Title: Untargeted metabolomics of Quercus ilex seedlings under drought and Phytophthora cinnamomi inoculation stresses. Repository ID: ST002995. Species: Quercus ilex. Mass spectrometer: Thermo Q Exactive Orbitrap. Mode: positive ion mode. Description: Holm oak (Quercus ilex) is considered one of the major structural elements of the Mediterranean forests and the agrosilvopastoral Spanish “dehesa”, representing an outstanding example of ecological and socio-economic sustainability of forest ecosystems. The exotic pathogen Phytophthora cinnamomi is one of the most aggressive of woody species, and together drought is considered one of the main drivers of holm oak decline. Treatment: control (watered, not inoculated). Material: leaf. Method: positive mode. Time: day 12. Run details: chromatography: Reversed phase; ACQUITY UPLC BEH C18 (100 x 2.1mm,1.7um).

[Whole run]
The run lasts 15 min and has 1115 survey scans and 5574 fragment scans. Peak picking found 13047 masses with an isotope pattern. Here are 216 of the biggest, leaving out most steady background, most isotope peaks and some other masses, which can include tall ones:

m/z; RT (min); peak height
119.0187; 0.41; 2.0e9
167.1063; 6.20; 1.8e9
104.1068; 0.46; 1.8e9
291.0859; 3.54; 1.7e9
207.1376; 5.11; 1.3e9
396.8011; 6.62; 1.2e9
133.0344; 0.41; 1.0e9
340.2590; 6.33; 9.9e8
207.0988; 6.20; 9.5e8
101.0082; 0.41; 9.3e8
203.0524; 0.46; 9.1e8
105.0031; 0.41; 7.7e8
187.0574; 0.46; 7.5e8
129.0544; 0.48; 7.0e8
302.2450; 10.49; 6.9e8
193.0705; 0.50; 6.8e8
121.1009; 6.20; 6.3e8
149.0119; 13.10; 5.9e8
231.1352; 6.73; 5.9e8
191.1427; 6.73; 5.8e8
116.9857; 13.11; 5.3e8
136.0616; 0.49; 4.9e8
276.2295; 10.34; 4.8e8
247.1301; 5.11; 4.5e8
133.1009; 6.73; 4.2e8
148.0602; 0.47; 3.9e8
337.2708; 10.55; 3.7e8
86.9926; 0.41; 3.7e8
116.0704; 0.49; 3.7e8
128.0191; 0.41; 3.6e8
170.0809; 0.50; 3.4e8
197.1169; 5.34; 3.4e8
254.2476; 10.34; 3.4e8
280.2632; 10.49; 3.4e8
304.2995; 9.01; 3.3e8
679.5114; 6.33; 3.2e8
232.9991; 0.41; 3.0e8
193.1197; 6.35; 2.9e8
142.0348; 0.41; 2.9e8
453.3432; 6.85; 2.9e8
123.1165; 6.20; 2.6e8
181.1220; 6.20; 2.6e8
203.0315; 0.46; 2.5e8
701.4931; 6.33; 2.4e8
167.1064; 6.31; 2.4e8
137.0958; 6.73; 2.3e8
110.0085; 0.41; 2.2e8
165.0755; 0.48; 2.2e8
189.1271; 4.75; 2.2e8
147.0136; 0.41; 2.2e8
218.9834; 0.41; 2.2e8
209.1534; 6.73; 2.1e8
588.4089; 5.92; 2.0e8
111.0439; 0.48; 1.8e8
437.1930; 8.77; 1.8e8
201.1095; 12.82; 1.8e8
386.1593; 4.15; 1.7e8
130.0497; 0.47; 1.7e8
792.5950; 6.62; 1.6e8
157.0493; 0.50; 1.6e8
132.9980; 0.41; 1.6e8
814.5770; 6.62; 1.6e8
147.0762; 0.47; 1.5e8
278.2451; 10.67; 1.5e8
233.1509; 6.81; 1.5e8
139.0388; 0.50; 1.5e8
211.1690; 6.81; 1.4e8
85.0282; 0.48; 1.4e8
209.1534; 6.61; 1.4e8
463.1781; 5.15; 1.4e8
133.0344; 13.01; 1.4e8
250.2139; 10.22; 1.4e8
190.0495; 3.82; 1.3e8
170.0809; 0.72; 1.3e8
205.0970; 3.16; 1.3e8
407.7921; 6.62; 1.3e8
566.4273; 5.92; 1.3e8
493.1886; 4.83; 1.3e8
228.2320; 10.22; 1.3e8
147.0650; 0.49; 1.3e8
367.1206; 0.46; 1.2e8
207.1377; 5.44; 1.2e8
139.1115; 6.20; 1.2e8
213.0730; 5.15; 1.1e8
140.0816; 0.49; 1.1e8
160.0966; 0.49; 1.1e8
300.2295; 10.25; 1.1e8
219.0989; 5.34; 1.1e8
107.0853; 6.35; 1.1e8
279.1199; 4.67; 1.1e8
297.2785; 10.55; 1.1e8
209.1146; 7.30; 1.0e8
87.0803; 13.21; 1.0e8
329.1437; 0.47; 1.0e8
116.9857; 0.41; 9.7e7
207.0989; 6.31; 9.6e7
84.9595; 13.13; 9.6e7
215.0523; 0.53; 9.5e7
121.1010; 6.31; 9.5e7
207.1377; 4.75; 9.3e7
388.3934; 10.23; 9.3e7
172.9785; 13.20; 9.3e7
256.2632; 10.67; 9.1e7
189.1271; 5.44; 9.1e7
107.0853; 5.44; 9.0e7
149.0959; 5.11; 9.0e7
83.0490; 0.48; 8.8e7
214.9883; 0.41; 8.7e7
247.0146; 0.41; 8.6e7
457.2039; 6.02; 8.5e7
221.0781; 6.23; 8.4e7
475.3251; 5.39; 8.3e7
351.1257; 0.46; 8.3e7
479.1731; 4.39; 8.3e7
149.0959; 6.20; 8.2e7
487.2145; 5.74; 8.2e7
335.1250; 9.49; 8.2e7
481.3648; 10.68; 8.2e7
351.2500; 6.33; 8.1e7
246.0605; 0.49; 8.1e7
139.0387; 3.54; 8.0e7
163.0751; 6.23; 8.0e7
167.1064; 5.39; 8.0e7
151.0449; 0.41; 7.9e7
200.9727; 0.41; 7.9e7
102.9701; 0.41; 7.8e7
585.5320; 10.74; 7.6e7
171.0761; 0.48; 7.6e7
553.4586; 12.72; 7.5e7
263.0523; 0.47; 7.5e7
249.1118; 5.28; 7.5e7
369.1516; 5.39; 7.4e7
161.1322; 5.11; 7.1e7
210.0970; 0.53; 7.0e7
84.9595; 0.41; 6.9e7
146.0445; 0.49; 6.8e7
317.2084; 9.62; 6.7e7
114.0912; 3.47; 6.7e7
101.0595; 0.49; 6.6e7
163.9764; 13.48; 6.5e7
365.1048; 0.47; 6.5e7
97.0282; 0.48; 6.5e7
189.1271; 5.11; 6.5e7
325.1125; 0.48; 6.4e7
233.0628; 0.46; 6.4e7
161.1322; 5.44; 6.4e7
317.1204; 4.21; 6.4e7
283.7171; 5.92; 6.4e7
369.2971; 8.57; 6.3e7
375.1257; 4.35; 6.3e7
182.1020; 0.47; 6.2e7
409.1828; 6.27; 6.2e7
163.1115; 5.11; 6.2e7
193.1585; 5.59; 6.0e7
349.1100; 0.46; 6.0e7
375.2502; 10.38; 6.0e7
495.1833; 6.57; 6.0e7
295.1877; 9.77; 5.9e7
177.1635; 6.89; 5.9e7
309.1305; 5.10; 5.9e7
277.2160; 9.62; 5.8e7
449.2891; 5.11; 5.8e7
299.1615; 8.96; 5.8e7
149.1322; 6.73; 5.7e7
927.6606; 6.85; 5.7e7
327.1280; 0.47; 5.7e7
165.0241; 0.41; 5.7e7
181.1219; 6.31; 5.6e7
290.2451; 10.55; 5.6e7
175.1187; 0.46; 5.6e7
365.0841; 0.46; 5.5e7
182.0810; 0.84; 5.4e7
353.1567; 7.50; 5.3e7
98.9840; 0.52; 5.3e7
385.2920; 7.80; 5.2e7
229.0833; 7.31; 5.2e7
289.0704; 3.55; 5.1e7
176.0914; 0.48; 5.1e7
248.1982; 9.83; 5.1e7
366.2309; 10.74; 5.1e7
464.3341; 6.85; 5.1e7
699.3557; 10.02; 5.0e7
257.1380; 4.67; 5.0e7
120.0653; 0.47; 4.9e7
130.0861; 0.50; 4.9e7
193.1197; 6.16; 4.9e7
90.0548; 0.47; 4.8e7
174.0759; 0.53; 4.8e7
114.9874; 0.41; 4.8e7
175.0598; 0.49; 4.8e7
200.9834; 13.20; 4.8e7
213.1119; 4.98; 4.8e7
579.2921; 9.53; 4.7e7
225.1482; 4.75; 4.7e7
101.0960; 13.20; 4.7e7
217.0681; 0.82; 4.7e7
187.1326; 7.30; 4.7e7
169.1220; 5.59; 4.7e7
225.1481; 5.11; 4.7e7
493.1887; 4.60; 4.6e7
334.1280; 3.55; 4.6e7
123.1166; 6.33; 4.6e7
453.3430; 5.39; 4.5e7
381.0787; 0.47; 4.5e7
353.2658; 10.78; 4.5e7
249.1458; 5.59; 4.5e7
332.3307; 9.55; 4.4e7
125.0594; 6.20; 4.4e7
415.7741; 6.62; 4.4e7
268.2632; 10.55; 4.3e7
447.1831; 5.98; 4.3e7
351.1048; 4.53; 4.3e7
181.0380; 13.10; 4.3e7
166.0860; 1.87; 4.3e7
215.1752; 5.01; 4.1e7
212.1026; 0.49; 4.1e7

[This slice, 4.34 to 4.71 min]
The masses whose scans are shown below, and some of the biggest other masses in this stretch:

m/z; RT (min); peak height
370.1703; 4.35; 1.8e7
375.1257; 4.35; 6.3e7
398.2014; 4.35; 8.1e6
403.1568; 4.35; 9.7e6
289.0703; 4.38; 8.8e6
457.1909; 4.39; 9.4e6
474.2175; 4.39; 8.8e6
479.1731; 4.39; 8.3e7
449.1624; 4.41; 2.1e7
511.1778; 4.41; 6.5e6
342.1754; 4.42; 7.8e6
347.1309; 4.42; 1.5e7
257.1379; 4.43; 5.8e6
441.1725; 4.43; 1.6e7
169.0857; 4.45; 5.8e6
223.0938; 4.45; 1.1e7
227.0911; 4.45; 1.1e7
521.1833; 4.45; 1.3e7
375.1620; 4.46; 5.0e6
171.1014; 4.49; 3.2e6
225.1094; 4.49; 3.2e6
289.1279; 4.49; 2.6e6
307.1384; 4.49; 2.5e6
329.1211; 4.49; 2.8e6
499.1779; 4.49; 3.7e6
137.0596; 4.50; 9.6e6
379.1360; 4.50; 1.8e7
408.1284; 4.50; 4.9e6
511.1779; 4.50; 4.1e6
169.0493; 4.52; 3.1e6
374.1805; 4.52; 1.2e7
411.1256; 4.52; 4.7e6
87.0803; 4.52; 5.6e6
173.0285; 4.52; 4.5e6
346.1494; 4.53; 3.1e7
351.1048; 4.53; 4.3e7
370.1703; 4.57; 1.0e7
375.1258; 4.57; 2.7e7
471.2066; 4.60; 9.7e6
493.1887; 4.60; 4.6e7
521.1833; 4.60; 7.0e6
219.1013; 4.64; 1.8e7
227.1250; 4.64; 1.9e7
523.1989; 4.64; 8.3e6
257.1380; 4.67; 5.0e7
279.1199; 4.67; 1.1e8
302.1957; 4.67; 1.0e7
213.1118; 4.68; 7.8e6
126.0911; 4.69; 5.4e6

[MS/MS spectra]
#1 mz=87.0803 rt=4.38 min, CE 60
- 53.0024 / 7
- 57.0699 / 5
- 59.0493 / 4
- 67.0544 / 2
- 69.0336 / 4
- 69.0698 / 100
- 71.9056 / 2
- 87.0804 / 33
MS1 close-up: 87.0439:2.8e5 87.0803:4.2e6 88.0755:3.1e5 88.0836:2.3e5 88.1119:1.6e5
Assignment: Likely formula C5H10O ([M+H]+, ion C5H11O+). Confidence 0.99.
Candidates for C5H10O [M+H]+, with the chance of each:
  0.25 Cyclopentanol, OC1CCCC1
  0.05 2-Methyltetrahydrofuran, CC1CCCO1
  0.04 Isoprenol, C=C(C)CCO
  0.03 Tetrahydropyran, C1CCOCC1
  0.63 other
Peak formulas, by exact mass:
  87.0804 precursor
  69.0698 C5H9+ (H2O lost)
  57.0699 C4H9+ (CH2O lost)

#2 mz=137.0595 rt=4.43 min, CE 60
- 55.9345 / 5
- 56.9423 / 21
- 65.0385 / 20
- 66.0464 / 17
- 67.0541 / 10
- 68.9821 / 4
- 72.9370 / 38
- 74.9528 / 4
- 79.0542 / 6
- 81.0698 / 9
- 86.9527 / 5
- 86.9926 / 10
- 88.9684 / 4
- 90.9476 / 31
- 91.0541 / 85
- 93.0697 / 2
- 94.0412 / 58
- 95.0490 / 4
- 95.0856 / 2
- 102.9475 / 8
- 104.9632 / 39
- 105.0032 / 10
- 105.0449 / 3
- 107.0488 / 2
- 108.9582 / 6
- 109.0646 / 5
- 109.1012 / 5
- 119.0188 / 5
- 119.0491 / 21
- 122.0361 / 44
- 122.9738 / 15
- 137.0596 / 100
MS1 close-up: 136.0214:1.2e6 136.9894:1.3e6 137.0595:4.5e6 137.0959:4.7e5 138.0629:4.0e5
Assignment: Composition C8H9O2+; not identified further. Confidence 0.99.
Candidates for C8H8O2 [M+H]+, with the chance of each:
  0.09 Benzyl formate, O=COCc1ccccc1
  0.08 4-(2-Furanyl)-3-buten-2-one, CC(=O)C=Cc1ccco1
  0.05 3-(5-Methyl-2-furyl)prop-2-enal, Cc1ccc(C=CC=O)o1
  0.78 other
Peak formulas, by exact mass:
  137.0596 precursor
  122.0361 C7H6O2+•
  119.0491 C8H7O+ (H2O lost)
  109.0646 C7H9O+ (CO lost)
  95.0490 C6H7O+ (C2H2O lost)
  94.0412 C6H6O+•
  91.0541 C7H7+ (CH2O2 lost)
  81.0698 C6H9+ (C2O2 lost)
  79.0542 C6H7+ (C2H2O2 lost)
  67.0541 C5H7+ (C3H2O2 lost)
  65.0385 C5H5+ (C3H4O2 lost)

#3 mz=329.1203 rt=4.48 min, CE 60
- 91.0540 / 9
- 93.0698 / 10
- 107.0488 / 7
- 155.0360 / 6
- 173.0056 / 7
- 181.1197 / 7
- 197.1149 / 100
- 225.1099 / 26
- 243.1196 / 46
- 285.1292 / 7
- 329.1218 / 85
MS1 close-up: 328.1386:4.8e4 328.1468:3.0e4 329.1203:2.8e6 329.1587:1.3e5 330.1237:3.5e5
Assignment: Likely formula C13H22O8 ([M+Na]+, ion C13H22NaO8+). Confidence 0.98.
Peak formulas, by exact mass:
  329.1218 precursor
  243.1196 C10H20NaO5+ (C3H2O3 lost)
  225.1099 C10H18NaO4+
  197.1149 C9H18NaO3+
  181.1197 C9H18NaO2+
  173.0056 C4H6NaO6+
  107.0488 C7H7O+
  93.0698 C7H9+
  91.0540 C7H7+

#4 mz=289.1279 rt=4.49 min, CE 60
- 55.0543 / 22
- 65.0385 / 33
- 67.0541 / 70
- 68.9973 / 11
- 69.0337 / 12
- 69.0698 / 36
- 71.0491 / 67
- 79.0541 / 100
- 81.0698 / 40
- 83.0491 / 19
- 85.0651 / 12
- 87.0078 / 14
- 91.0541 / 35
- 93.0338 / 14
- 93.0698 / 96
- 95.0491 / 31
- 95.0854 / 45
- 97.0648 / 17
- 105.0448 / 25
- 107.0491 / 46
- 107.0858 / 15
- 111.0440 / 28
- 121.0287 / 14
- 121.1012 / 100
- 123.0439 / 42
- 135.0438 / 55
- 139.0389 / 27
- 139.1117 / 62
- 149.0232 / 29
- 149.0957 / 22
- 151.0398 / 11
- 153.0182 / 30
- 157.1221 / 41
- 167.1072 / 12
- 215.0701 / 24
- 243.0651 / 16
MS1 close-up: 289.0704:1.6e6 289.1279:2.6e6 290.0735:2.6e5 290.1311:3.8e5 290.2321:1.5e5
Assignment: Likely formula C13H20O7 ([M+H]+, ion C13H21O7+). Confidence 0.92.
Peak formulas, by exact mass:
  167.1072 C10H15O2+
  157.1221 C9H17O2+
  153.0182 C7H5O4+
  151.0398 C8H7O3+
  149.0957 C10H13O+
  149.0232 C8H5O3+
  139.1117 C9H15O+
  139.0389 C7H7O3+
  135.0438 C8H7O2+
  123.0439 C7H7O2+
  121.1012 C9H13+
  121.0287 C7H5O2+
  111.0440 C6H7O2+
  107.0858 C8H11+
  107.0491 C7H7O+
  97.0648 C6H9O+
  95.0854 C7H11+
  95.0491 C6H7O+
  93.0698 C7H9+
  93.0338 C6H5O+
  91.0541 C7H7+
  87.0078 C3H3O3+
  85.0651 C5H9O+
  83.0491 C5H7O+
  81.0698 C6H9+
  79.0541 C6H7+
  71.0491 C4H7O+
  69.0698 C5H9+
  69.0337 C4H5O+
  68.9973 C3HO2+
  67.0541 C5H7+
  65.0385 C5H5+
  55.0543 C4H7+

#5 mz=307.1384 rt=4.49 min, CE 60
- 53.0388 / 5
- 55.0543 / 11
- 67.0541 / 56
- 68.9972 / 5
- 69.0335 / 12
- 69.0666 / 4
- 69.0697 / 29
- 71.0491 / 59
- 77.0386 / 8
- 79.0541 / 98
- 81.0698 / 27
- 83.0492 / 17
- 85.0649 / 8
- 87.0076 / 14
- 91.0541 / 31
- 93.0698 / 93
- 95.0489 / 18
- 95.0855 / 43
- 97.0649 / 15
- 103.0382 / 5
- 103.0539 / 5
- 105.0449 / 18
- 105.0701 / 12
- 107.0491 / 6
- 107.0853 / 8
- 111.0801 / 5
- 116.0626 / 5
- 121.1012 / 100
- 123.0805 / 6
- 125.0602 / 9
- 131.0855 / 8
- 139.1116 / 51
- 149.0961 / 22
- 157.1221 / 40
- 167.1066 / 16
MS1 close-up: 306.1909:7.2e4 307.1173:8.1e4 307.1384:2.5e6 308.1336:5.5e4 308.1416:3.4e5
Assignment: Elutes with scan 3, and together they fit one molecule, C13H22O8, as [M+Na]+ there and [M+H]+ here. That would make the ion C13H23O8+.
Peak formulas, by exact mass:
  167.1066 C10H15O2+
  157.1221 C9H17O2+
  149.0961 C10H13O+
  139.1116 C9H15O+
  131.0855 C10H11+
  125.0602 C7H9O2+
  123.0805 C8H11O+
  121.1012 C9H13+
  111.0801 C7H11O+
  107.0853 C8H11+
  107.0491 C7H7O+
  105.0701 C8H9+
  103.0539 C8H7+
  103.0382 C4H7O3+
  97.0649 C6H9O+
  95.0855 C7H11+
  95.0489 C6H7O+
  93.0698 C7H9+
  91.0541 C7H7+
  87.0076 C3H3O3+
  85.0649 C5H9O+
  83.0492 C5H7O+
  81.0698 C6H9+
  79.0541 C6H7+
  77.0386 C6H5+
  71.0491 C4H7O+
  69.0697 C5H9+
  69.0335 C4H5O+
  68.9972 C3HO2+
  67.0541 C5H7+
  55.0543 C4H7+
  53.0388 C4H5+

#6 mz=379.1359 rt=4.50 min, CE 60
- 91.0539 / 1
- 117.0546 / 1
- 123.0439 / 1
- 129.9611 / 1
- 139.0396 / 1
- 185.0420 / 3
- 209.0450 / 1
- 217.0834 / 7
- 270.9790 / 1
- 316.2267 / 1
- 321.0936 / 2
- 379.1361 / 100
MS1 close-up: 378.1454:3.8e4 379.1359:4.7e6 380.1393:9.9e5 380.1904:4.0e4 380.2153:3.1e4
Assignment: Likely formula C17H24O8 ([M+Na]+, ion C17H24NaO8+). Confidence 0.98.
Peak formulas, by exact mass:
  379.1361 precursor
  321.0936 C14H18NaO7+ (C3H6O lost)
  217.0834 C11H14NaO3+
  209.0450 C10H9O5+
  185.0420 C6H10NaO5+
  139.0396 C7H7O3+
  123.0439 C7H7O2+
  117.0546 C5H9O3+
  91.0539 C7H7+

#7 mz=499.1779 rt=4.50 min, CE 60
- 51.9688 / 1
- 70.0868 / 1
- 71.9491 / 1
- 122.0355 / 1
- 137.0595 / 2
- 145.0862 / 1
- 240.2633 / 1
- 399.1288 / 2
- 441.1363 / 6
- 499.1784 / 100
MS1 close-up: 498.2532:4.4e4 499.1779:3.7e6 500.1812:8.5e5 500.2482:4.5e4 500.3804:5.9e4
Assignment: Ranked ion formulas (unconfirmed): C21H32NaO12+, score 0.54. Top candidate: [M+Na]+ of C21H32O12. Assuming C21H32NaO12+: assigned ions: 441.1363 C18H26NaO11+, 399.1288 C18H23O10+, 145.0862 C7H13O3+, 137.0595 C8H9O2+.

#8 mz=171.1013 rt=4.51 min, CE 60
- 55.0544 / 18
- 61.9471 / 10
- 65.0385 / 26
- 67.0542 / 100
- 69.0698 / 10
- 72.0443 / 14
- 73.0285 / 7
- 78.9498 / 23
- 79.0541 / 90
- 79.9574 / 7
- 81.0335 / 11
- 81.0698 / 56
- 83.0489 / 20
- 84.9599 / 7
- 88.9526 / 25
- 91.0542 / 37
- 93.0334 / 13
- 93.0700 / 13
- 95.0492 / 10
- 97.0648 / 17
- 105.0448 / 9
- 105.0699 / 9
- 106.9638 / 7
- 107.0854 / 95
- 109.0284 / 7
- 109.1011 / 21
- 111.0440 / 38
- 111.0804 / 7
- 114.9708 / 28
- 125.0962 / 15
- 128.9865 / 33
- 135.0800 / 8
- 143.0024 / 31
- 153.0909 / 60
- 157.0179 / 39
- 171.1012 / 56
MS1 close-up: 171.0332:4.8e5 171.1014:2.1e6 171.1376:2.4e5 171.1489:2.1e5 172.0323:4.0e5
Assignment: Composition C9H15O3+; not identified further. Confidence 1.00.
Peak formulas, by exact mass:
  171.1012 precursor
  153.0909 C9H13O2+ (H2O lost)
  135.0800 C9H11O+ (2 H2O lost)
  125.0962 C8H13O+ (CH2O2 lost)
  111.0804 C7H11O+ (C2H4O2 lost)
  111.0440 C6H7O2+ (C3H8O lost)
  109.1011 C8H13+ (CH2O3 lost)
  109.0284 C6H5O2+
  107.0854 C8H11+ (CH2O2 + H2O lost)
  105.0699 C8H9+
  97.0648 C6H9O+ (C3H6O2 lost)
  95.0492 C6H7O+ (C3H8O2 lost)
  93.0700 C7H9+ (C2H6O3 lost)
  93.0334 C6H5O+
  91.0542 C7H7+
  83.0489 C5H7O+ (C4H8O2 lost)
  81.0698 C6H9+ (C3H6O3 lost)
  81.0335 C5H5O+ (C4H10O2 lost)
  79.0541 C6H7+ (C3H8O3 lost)
  73.0285 C3H5O2+ (C6H10O lost)
  69.0698 C5H9+
  67.0542 C5H7+
  65.0385 C5H5+
  55.0544 C4H7+

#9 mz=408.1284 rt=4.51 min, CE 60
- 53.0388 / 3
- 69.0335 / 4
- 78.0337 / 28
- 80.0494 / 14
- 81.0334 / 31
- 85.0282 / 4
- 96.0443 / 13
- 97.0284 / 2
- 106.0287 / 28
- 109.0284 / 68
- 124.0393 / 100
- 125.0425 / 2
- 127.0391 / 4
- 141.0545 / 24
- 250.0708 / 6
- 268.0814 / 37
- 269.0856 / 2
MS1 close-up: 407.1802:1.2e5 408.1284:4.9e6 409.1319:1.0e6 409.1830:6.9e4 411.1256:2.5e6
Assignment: Composition C19H22NO9+; not identified further. Confidence 0.99. Class: Organooxygen compounds.
Peak formulas, by exact mass:
  268.0814 C12H14NO6+
  250.0708 C12H12NO5+
  141.0545 C7H9O3+
  127.0391 C6H7O3+
  124.0393 C6H6NO2+
  109.0284 C6H5O2+
  106.0287 C6H4NO+
  96.0443 C5H6NO+
  85.0282 C4H5O2+
  81.0334 C5H5O+
  80.0494 C5H6N+
  78.0337 C5H4N+

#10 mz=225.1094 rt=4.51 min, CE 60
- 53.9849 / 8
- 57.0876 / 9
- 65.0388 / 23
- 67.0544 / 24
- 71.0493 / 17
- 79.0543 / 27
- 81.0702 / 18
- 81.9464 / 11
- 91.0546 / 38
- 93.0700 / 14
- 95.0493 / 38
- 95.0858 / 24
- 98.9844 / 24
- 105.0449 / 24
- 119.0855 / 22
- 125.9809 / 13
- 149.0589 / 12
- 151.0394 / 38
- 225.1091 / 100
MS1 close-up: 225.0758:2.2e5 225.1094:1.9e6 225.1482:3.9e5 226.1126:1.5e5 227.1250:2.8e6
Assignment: Likely formula C10H18O4 ([M+Na]+, ion C10H18NaO4+). A better scan would help confirm this. Confidence 0.88.
Peak formulas, by exact mass:
  225.1091 precursor
  119.0855 C9H11+
  95.0858 C7H11+
  95.0493 C6H7O+
  93.0700 C7H9+
  91.0546 C7H7+
  81.0702 C6H9+
  79.0543 C6H7+
  71.0493 C4H7O+
  67.0544 C5H7+
  65.0388 C5H5+

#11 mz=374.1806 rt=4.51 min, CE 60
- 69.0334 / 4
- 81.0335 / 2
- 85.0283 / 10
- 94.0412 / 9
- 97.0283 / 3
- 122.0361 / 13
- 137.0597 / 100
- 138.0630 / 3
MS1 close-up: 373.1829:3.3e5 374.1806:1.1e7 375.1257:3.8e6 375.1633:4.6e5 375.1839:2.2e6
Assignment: Appears at about the same time as scan 6, and together they fit one molecule, C17H24O8, as [M+Na]+ there and [M+NH4]+ here. Tentatively Zingerone I(2)-glucopyranoside, COc1cc(CCC(C)=O)ccc1OC1OC(CO)C(O)C(O)C1O or a related isomer (C17H24O8, [M+NH4]+). Confidence 0.67. Class: Organooxygen compounds.
Peak formulas, by exact mass:
  137.0597 C8H9O2+
  122.0361 C7H6O2+•
  85.0283 C4H5O2+
  69.0334 C4H5O+

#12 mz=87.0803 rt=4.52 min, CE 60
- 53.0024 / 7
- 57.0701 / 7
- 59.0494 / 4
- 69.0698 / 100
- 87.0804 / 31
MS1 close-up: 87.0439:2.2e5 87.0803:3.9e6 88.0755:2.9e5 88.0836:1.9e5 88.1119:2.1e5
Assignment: Likely formula C5H10O ([M+H]+, ion C5H11O+). Confidence 0.99.
Candidates for C5H10O [M+H]+, with the chance of each:
  0.25 Cyclopentanol, OC1CCCC1
  0.05 2-Methyltetrahydrofuran, CC1CCCO1
  0.04 Isoprenol, C=C(C)CCO
  0.03 Tetrahydropyran, C1CCOCC1
  0.63 other
Peak formulas, by exact mass:
  87.0804 precursor
  69.0698 C5H9+ (H2O lost)
  59.0494 C3H7O+ (C2H4 lost)
  57.0701 C4H9+ (CH2O lost)

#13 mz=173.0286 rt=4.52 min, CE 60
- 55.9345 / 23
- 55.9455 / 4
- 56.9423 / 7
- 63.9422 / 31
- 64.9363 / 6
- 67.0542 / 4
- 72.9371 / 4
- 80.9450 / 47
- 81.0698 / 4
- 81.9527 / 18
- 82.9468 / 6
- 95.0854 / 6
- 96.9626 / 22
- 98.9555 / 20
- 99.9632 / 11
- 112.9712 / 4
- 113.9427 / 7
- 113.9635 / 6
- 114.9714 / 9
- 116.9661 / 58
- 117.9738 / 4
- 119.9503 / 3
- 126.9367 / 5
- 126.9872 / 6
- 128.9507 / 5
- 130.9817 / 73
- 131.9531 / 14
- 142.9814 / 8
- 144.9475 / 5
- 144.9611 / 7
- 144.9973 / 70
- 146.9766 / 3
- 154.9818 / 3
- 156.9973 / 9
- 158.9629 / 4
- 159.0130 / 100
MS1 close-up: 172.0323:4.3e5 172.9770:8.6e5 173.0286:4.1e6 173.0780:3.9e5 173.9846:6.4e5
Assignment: Likely inorganic or metal-containing ion. Confidence 0.80.

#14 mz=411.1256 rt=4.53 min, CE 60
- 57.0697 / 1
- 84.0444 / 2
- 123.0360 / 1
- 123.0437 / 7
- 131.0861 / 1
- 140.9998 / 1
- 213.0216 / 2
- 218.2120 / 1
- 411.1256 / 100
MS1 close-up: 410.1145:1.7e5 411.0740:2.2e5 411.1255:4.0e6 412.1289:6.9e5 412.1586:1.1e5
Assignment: Small ions: 123.0437 C7H7O2+, 84.0444 C4H6NO+, 57.0697 C4H9+. Ranked ion formulas (unconfirmed): C25H20N2O2P+, score 0.18.

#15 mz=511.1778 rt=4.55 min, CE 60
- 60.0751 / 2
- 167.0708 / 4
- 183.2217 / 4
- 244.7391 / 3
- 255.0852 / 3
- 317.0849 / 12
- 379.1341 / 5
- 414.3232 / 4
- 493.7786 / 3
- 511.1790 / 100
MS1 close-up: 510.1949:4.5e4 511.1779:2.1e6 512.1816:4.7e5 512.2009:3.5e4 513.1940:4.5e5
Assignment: Ion formula probably C22H32NaO12+.

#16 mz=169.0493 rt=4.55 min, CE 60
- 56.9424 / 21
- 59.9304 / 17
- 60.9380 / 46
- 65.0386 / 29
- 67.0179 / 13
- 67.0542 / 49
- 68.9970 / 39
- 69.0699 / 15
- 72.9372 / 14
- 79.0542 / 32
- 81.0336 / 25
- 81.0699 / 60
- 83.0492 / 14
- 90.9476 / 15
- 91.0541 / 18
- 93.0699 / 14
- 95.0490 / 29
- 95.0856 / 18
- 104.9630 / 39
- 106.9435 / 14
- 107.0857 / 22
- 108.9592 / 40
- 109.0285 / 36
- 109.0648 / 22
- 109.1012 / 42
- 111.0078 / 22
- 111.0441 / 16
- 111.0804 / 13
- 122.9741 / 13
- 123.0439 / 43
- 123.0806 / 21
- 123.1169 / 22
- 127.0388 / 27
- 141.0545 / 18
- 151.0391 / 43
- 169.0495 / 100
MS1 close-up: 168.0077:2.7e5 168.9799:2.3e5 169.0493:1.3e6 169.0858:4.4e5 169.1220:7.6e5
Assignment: Composition C8H9O4+; not identified further. Confidence 0.99.
Peak formulas, by exact mass:
  169.0495 precursor
  151.0391 C8H7O3+ (H2O lost)
  141.0545 C7H9O3+ (CO lost)
  127.0388 C6H7O3+ (C2H2O lost)
  123.0439 C7H7O2+ (CH2O2 lost)
  111.0441 C6H7O2+ (C2H2O2 lost)
  111.0078 C5H3O3+ (C3H6O lost)
  109.0285 C6H5O2+ (C2H4O2 lost)
  95.0490 C6H7O+ (C2H2O3 lost)
  91.0541 C7H7+ (CH2O4 lost)
  83.0492 C5H7O+ (C3H2O3 lost)
  81.0699 C6H9+ (C2O4 lost)
  81.0336 C5H5O+ (C3H4O3 lost)
  79.0542 C6H7+ (C2H2O4 lost)
  69.0699 C5H9+ (C3O4 lost)
  68.9970 C3HO2+
  67.0542 C5H7+
  67.0179 C4H3O+
  65.0386 C5H5+

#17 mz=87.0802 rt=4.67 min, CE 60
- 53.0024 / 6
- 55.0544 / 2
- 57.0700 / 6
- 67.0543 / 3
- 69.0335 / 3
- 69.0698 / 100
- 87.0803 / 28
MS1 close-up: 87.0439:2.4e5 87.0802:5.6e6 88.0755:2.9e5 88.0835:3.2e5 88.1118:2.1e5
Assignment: Likely formula C5H10O ([M+H]+, ion C5H11O+). Confidence 0.99.
Candidates for C5H10O [M+H]+, with the chance of each:
  0.25 Cyclopentanol, OC1CCCC1
  0.05 2-Methyltetrahydrofuran, CC1CCCO1
  0.04 Isoprenol, C=C(C)CCO
  0.03 Tetrahydropyran, C1CCOCC1
  0.63 other
Peak formulas, by exact mass:
  87.0803 precursor
  69.0698 C5H9+ (H2O lost)
  57.0700 C4H9+ (CH2O lost)

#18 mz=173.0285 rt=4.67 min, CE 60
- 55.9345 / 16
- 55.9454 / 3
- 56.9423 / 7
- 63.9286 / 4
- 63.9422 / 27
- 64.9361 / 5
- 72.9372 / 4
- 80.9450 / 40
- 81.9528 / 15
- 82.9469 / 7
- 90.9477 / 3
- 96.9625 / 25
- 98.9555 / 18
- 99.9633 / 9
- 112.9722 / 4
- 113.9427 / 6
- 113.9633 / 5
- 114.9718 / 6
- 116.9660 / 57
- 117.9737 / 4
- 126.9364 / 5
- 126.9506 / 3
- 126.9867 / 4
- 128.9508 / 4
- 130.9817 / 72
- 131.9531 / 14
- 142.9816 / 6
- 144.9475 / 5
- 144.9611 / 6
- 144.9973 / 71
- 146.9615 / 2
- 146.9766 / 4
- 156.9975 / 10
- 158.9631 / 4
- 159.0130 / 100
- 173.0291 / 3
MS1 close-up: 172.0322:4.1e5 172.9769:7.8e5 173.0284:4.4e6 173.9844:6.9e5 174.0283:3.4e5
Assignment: Likely inorganic or metal-containing ion. Confidence 0.80.

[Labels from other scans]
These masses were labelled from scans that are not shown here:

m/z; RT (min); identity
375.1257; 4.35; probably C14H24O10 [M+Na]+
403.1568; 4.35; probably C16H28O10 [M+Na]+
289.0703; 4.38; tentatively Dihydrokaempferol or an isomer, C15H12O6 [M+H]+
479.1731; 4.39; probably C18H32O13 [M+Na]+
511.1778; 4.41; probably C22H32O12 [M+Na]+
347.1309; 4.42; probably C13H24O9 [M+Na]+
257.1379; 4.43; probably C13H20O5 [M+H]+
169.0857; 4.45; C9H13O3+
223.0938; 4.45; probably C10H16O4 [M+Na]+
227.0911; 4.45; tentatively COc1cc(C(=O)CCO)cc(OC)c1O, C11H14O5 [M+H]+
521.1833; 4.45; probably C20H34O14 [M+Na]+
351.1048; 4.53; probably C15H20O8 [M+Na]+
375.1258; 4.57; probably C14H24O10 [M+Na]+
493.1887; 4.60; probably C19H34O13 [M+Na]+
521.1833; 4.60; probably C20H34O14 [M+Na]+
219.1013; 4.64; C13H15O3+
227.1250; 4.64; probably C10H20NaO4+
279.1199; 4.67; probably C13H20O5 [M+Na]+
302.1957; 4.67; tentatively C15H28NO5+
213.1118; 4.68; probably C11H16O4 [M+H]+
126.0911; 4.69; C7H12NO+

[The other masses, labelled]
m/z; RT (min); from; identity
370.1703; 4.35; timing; probably [M+NH4]+ of the molecule that gives 375.1257 (C14H24O10)
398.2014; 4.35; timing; probably [M+NH4]+ of the molecule that gives 403.1568 (C16H28O10)
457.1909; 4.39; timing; probably [M+H]+ of the molecule that gives 479.1731 (C18H32O13)
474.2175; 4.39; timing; probably [M+NH4]+ of the molecule that gives 479.1731 (C18H32O13)
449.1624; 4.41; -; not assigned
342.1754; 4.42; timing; probably [M+NH4]+ of the molecule that gives 347.1309 (C13H24O9)
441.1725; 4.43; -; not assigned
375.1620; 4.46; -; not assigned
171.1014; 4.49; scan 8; C9H15O3+
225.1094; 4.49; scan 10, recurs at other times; probably C10H18O4 [M+Na]+ (perhaps background, or a peak's tail)
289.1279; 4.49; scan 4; probably C13H20O7 [M+H]+
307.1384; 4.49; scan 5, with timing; probably [M+H]+ of the molecule that gives 329.1211 (C13H22O8)
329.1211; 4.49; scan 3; probably C13H22O8 [M+Na]+
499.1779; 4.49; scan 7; not assigned
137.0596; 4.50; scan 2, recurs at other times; C8H9O2+ (perhaps background, or a peak's tail)
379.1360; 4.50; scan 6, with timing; probably [M+Na]+ of the molecule that gives 374.1805 (tentatively Zingerone I(2)-glucopyranoside or an isomer)
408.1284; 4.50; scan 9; C19H22NO9+
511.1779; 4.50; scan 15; tentatively C22H32NaO12+
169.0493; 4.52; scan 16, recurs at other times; C8H9O4+ (perhaps background, or a peak's tail)
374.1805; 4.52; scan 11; tentatively Zingerone I(2)-glucopyranoside or an isomer, C17H24O8 [M+NH4]+
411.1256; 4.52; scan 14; not assigned
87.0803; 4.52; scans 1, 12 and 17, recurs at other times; probably C5H10O [M+H]+ (perhaps background, or a peak's tail)
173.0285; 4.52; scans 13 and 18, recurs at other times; probably an inorganic or metal-containing ion (perhaps background, or a peak's tail)
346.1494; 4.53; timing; probably [M+NH4]+ of the molecule that gives 351.1048 (C15H20O8)
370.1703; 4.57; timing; probably [M+NH4]+ of the molecule that gives 375.1258 (C14H24O10)
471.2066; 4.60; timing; probably [M+H]+ of the molecule that gives 493.1887 (C19H34O13)
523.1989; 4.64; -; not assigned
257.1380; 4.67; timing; probably [M+H]+ of the molecule that gives 279.1199 (C13H20O5)

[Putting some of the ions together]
- At 4.35 min, 2 masses probably come from one molecule, C14H24O10: 375.1257 [M+Na]+ and 370.1703 [M+NH4]+.
- At 4.35 min, 2 masses probably come from one molecule, C16H28O10: 403.1568 [M+Na]+ and 398.2014 [M+NH4]+.
- At 4.39 min, 3 masses probably come from one molecule, C18H32O13: 479.1731 [M+Na]+, 457.1909 [M+H]+ and 474.2175 [M+NH4]+.
- At 4.42 min, 2 masses probably come from one molecule, C13H24O9: 347.1309 [M+Na]+ and 342.1754 [M+NH4]+.
- At 4.49 min, 2 masses probably come from one molecule, C13H22O8: 329.1211 [M+Na]+ and 307.1384 [M+H]+.
- At 4.52 min, 2 masses probably come from one molecule, tentatively Zingerone I(2)-glucopyranoside or an isomer (C17H24O8): 374.1805 [M+NH4]+ and 379.1360 [M+Na]+.
- At 4.53 min, 2 masses probably come from one molecule, C15H20O8: 351.1048 [M+Na]+ and 346.1494 [M+NH4]+.
- At 4.57 min, 2 masses probably come from one molecule, C14H24O10: 375.1258 [M+Na]+ and 370.1703 [M+NH4]+.
- At 4.60 min, 2 masses probably come from one molecule, C19H34O13: 493.1887 [M+Na]+ and 471.2066 [M+H]+.
- At 4.67 min, 2 masses probably come from one molecule, C13H20O5: 279.1199 [M+Na]+ and 257.1380 [M+H]+.